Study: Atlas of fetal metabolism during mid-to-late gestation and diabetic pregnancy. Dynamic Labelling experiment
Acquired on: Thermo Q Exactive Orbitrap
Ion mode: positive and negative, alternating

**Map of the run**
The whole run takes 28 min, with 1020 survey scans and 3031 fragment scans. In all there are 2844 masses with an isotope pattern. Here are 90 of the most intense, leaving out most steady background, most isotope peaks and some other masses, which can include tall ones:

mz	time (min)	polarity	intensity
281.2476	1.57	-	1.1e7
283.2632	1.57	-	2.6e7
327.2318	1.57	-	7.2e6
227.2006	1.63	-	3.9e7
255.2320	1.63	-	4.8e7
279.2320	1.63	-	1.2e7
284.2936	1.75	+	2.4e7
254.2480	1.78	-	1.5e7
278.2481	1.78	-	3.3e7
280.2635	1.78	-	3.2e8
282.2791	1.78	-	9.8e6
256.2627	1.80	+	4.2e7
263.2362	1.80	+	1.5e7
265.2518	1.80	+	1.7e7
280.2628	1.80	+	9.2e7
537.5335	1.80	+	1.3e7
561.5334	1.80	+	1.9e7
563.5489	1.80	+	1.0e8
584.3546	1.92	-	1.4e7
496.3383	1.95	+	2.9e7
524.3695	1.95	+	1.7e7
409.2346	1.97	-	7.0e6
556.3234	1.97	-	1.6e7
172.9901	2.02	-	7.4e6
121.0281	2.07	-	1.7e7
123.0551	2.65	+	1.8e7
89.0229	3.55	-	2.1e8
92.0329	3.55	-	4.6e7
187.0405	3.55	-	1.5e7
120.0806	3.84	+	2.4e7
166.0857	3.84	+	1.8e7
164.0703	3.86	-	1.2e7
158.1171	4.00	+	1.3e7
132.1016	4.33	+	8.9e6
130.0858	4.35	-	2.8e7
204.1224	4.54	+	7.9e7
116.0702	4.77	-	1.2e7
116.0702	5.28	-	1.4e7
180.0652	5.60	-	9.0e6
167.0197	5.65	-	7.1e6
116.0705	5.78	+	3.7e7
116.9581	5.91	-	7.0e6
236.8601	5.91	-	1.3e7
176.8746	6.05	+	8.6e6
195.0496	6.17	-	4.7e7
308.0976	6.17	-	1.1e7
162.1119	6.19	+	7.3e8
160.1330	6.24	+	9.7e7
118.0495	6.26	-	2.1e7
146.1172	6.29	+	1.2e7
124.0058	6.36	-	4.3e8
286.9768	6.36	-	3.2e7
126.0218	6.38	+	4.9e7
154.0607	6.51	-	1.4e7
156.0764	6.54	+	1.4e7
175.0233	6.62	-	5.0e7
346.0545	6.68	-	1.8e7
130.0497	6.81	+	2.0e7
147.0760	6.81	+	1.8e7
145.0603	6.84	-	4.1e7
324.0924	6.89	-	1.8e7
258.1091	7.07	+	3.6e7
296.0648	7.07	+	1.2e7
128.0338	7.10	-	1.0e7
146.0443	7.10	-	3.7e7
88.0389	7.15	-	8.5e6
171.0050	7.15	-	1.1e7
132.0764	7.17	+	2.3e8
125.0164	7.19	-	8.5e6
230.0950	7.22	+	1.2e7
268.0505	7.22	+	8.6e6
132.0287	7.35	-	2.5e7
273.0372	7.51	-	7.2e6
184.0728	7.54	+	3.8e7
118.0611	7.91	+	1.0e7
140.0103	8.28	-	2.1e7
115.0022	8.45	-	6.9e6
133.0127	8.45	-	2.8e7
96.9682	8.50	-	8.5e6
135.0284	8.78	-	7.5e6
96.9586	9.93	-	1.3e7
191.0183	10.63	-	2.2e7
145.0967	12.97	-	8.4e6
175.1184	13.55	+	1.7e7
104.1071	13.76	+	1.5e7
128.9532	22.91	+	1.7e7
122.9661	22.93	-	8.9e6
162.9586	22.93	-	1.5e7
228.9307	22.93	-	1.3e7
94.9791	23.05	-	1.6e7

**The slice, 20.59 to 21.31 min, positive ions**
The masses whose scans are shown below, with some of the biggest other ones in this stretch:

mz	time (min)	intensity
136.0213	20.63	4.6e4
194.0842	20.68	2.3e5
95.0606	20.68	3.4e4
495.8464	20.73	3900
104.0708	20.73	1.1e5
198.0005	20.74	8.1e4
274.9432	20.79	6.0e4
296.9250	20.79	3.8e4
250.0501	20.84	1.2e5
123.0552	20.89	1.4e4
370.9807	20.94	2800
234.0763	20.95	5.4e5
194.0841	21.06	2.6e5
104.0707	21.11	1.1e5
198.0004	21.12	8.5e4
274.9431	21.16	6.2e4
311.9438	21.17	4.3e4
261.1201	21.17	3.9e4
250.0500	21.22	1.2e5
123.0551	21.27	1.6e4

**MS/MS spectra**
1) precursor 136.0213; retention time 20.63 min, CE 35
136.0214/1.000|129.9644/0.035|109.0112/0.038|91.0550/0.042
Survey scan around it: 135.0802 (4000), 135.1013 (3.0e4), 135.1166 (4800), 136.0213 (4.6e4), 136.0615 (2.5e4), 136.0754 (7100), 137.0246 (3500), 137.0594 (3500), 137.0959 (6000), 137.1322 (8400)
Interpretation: Tentative composition C7H6NS+.

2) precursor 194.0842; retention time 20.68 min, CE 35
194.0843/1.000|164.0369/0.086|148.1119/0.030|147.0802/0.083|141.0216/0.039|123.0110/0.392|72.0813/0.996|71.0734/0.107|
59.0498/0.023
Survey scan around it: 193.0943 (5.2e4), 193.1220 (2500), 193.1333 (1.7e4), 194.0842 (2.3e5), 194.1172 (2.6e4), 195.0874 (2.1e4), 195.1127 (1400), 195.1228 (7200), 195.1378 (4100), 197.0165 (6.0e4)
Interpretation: Tentative composition C7H16NO3S+. (p = 0.77).
Assigned peaks:
  72.0813 C4H10N+
  123.0110 C3H7O3S+ loss of C4H9N
  164.0369 C5H10NO3S+ loss of C2H6
  194.0843 C7H16NO3S+ (precursor)

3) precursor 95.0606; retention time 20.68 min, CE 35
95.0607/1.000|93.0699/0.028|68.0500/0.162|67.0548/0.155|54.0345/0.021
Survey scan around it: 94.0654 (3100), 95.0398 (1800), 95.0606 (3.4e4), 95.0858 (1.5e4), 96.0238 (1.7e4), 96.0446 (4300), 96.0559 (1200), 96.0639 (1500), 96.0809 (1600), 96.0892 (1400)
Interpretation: C5H7N2+; most likely C5H6N2 as [M+H]+. No structure assigned.

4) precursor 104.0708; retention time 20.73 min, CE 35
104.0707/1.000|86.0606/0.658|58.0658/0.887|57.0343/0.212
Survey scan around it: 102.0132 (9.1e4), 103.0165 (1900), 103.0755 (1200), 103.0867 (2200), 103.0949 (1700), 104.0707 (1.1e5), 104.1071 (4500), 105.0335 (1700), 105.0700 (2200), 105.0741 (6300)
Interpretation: [M+H]+ of C4H9NO2; a weak lead is 3-aminoisobutanoic acid, CC(CN)C(=O)O or something close to it. (p = 0.58).
Possible structures for C4H9NO2 [M+H]+ (probability):
  3-aminoisobutanoic acid, CC(CN)C(=O)O, p=50%
  something else, p=50%
Assigned peaks:
  57.0343 C3H5O+ loss of CH5NO
  58.0658 C3H8N+ loss of CH2O2
  86.0606 C4H8NO+ loss of H2O
  104.0707 C4H10NO2+ (precursor)

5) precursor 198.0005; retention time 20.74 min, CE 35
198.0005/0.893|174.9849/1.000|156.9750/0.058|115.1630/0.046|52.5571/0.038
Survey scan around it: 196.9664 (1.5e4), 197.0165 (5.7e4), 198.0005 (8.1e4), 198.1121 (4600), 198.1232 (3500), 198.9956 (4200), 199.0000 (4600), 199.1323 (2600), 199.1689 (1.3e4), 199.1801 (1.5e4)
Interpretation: Reads as inorganic or metal-containing ion. A better scan would help confirm this. (p = 0.78)

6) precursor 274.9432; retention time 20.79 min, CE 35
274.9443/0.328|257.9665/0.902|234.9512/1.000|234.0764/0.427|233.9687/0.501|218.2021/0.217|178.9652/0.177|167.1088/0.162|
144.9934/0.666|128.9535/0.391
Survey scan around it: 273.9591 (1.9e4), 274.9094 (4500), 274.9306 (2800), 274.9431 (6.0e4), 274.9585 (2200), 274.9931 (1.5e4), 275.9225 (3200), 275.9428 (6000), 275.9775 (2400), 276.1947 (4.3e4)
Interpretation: Reads as inorganic or metal-containing ion. (p = 0.80)

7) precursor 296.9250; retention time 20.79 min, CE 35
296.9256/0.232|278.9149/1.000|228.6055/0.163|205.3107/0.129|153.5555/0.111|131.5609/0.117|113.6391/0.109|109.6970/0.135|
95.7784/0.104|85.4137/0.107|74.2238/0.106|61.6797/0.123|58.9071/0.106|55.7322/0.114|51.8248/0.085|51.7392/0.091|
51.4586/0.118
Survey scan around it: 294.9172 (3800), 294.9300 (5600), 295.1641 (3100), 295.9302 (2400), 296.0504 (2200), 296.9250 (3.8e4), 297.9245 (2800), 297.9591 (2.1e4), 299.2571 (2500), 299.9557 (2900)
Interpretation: Tentative composition C5H7NaO7PS2+. A better scan would help confirm this. Much of the strong signal is not assigned to this ion.

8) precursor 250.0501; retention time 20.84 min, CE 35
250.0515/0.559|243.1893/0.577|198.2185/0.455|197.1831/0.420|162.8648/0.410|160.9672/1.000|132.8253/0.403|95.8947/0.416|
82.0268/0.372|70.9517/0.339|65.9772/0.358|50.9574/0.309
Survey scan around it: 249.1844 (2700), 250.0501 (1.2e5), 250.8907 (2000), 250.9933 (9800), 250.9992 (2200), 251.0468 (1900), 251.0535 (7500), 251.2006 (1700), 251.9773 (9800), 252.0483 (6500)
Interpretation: Reads as inorganic or metal-containing ion. (p = 0.65)

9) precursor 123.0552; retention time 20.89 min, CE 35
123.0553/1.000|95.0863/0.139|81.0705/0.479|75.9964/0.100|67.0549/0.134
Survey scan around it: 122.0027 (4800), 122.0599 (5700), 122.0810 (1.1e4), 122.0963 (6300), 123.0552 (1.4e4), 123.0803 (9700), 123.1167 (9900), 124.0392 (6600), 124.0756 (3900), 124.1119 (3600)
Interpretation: Ion formula C6H7N2O+; adduct and structure open. A better scan would help confirm this. The spectrum may be mixed.

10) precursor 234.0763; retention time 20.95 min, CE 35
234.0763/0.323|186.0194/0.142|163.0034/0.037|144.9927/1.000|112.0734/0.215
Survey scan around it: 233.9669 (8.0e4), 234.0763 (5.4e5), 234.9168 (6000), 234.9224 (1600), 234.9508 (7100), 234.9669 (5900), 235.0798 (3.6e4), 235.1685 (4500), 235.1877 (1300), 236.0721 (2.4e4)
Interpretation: [M+Na]+ of C7H17NO4S; best candidate, uncertain: C[N+](C)(CCO)CCCS(=O)(=O)[O-]. (p = 0.53). Class: Organic sulfonic acids and derivatives.
Possible structures for C7H17NO4S [M+Na]+ (probability):
  C[N+](C)(CCO)CCCS(=O)(=O)[O-], p=53%
  something else, p=47%
Assigned peaks:
  112.0734 C4H11NNaO+
  144.9927 C3H6NaO3S+ loss of C4H11NO
  234.0763 C7H17NNaO4S+ (precursor)

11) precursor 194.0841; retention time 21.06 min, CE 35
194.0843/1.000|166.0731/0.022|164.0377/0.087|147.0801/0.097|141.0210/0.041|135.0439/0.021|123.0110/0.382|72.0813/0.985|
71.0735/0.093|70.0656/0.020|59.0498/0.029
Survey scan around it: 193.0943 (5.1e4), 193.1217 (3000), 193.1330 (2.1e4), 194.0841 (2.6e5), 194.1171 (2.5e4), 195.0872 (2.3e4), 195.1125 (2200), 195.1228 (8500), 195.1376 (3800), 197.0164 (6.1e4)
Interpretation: Tentative composition C7H16NO3S+. (p = 0.77).
Assigned peaks:
  72.0813 C4H10N+
  123.0110 C3H7O3S+ loss of C4H9N
  164.0377 C5H10NO3S+ loss of C2H6
  194.0843 C7H16NO3S+ (precursor)

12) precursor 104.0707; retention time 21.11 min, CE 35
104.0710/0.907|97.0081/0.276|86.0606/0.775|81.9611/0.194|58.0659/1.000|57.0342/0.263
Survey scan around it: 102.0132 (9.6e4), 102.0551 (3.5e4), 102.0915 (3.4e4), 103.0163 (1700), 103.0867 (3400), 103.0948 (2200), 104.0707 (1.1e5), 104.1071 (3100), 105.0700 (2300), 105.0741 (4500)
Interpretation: C4H10NO2+; most likely C4H9NO2 as [M+H]+. No structure assigned. (p = 0.77).
Possible structures for C4H9NO2 [M+H]+ (probability):
  3-aminoisobutanoic acid, CC(CN)C(=O)O, p=27%
  something else, p=73%
Assigned peaks:
  57.0342 C3H5O+ loss of CH5NO
  58.0659 C3H8N+ loss of CH2O2
  86.0606 C4H8NO+ loss of H2O
  104.0710 C4H10NO2+ (precursor)

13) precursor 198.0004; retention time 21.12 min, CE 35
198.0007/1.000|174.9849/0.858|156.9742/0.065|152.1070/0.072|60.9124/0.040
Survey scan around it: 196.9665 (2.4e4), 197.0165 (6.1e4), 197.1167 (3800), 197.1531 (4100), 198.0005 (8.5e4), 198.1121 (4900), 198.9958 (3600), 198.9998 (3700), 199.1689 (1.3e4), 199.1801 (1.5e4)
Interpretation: Reads as inorganic or metal-containing ion. A better scan would help confirm this. (p = 0.78)

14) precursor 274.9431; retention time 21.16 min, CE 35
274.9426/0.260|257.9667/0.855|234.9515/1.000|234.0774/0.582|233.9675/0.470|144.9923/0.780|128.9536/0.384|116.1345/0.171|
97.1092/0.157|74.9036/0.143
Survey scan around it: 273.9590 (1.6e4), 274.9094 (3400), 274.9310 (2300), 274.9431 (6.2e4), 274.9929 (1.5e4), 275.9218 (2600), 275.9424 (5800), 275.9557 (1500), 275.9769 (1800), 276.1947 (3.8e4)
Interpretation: Reads as inorganic or metal-containing ion. (p = 0.80)

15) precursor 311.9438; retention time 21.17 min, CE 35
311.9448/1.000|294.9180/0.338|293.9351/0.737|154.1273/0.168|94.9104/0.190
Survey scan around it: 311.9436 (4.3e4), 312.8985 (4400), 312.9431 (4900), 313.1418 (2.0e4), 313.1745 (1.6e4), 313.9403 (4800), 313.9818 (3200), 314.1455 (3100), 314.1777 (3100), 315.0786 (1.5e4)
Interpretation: Reads as inorganic or metal-containing ion. (p = 0.65)

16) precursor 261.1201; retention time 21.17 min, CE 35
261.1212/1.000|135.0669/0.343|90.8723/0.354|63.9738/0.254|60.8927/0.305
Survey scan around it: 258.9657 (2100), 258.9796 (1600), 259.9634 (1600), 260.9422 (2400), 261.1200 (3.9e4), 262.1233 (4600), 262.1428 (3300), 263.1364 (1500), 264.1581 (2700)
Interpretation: Ion formula C12H18N2NaO3+; adduct and structure open. Another ion of the same compound would help confirm this.

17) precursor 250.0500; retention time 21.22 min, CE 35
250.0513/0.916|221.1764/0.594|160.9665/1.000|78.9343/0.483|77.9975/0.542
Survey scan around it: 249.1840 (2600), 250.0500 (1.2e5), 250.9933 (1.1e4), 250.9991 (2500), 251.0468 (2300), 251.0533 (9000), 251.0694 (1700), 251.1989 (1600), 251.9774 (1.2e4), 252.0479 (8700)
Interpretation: Ion formula C7H17KNO4S+; adduct and structure open. Another ion of the same compound would help confirm this.

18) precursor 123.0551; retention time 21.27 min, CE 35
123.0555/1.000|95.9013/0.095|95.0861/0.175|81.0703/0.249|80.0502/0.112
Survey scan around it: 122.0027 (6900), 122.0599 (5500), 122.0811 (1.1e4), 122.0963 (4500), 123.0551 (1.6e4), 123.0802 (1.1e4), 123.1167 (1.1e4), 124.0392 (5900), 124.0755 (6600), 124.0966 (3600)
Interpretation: Tentative composition C6H7N2O+. The spectrum may be mixed.

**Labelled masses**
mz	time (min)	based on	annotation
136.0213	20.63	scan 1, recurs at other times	tentatively C7H6NS+ (perhaps background, or a peak's tail)
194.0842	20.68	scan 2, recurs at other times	tentatively C7H16NO3S+ (perhaps background, or a peak's tail)
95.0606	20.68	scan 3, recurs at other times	probably C5H6N2 [M+H]+ (perhaps background, or a peak's tail)
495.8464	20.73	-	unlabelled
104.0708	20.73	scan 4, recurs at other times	tentatively 3-aminoisobutanoic acid or an isomer, C4H9NO2 [M+H]+ (perhaps background, or a peak's tail)
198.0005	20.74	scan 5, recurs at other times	probably an inorganic or metal-containing ion (perhaps background, or a peak's tail)
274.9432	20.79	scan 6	probably an inorganic or metal-containing ion
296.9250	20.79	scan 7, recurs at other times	tentatively C5H7NaO7PS2+ (the spectrum may be mixed) (perhaps background, or a peak's tail)
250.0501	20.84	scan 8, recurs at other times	probably an inorganic or metal-containing ion (perhaps background, or a peak's tail)
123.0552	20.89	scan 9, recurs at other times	probably C6H7N2O+ (the spectrum may be mixed) (perhaps background, or a peak's tail)
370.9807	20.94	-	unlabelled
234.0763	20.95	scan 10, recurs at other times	tentatively C[N+](C)(CCO)CCCS(=O)(=O)[O-], C7H17NO4S [M+Na]+, usually a lab contaminant (perhaps background, or a peak's tail)
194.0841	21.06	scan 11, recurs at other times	tentatively C7H16NO3S+ (perhaps background, or a peak's tail)
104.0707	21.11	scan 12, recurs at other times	probably C4H9NO2 [M+H]+ (perhaps background, or a peak's tail)
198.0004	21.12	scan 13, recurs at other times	probably an inorganic or metal-containing ion (perhaps background, or a peak's tail)
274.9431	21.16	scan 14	probably an inorganic or metal-containing ion
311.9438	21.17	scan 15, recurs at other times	probably an inorganic or metal-containing ion (perhaps background, or a peak's tail)
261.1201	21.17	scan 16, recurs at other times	probably C12H18N2NaO3+ (perhaps background, or a peak's tail)
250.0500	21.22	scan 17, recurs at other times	probably C7H17KNO4S+ (perhaps background, or a peak's tail)
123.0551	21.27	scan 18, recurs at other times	tentatively C6H7N2O+ (the spectrum may be mixed) (perhaps background, or a peak's tail)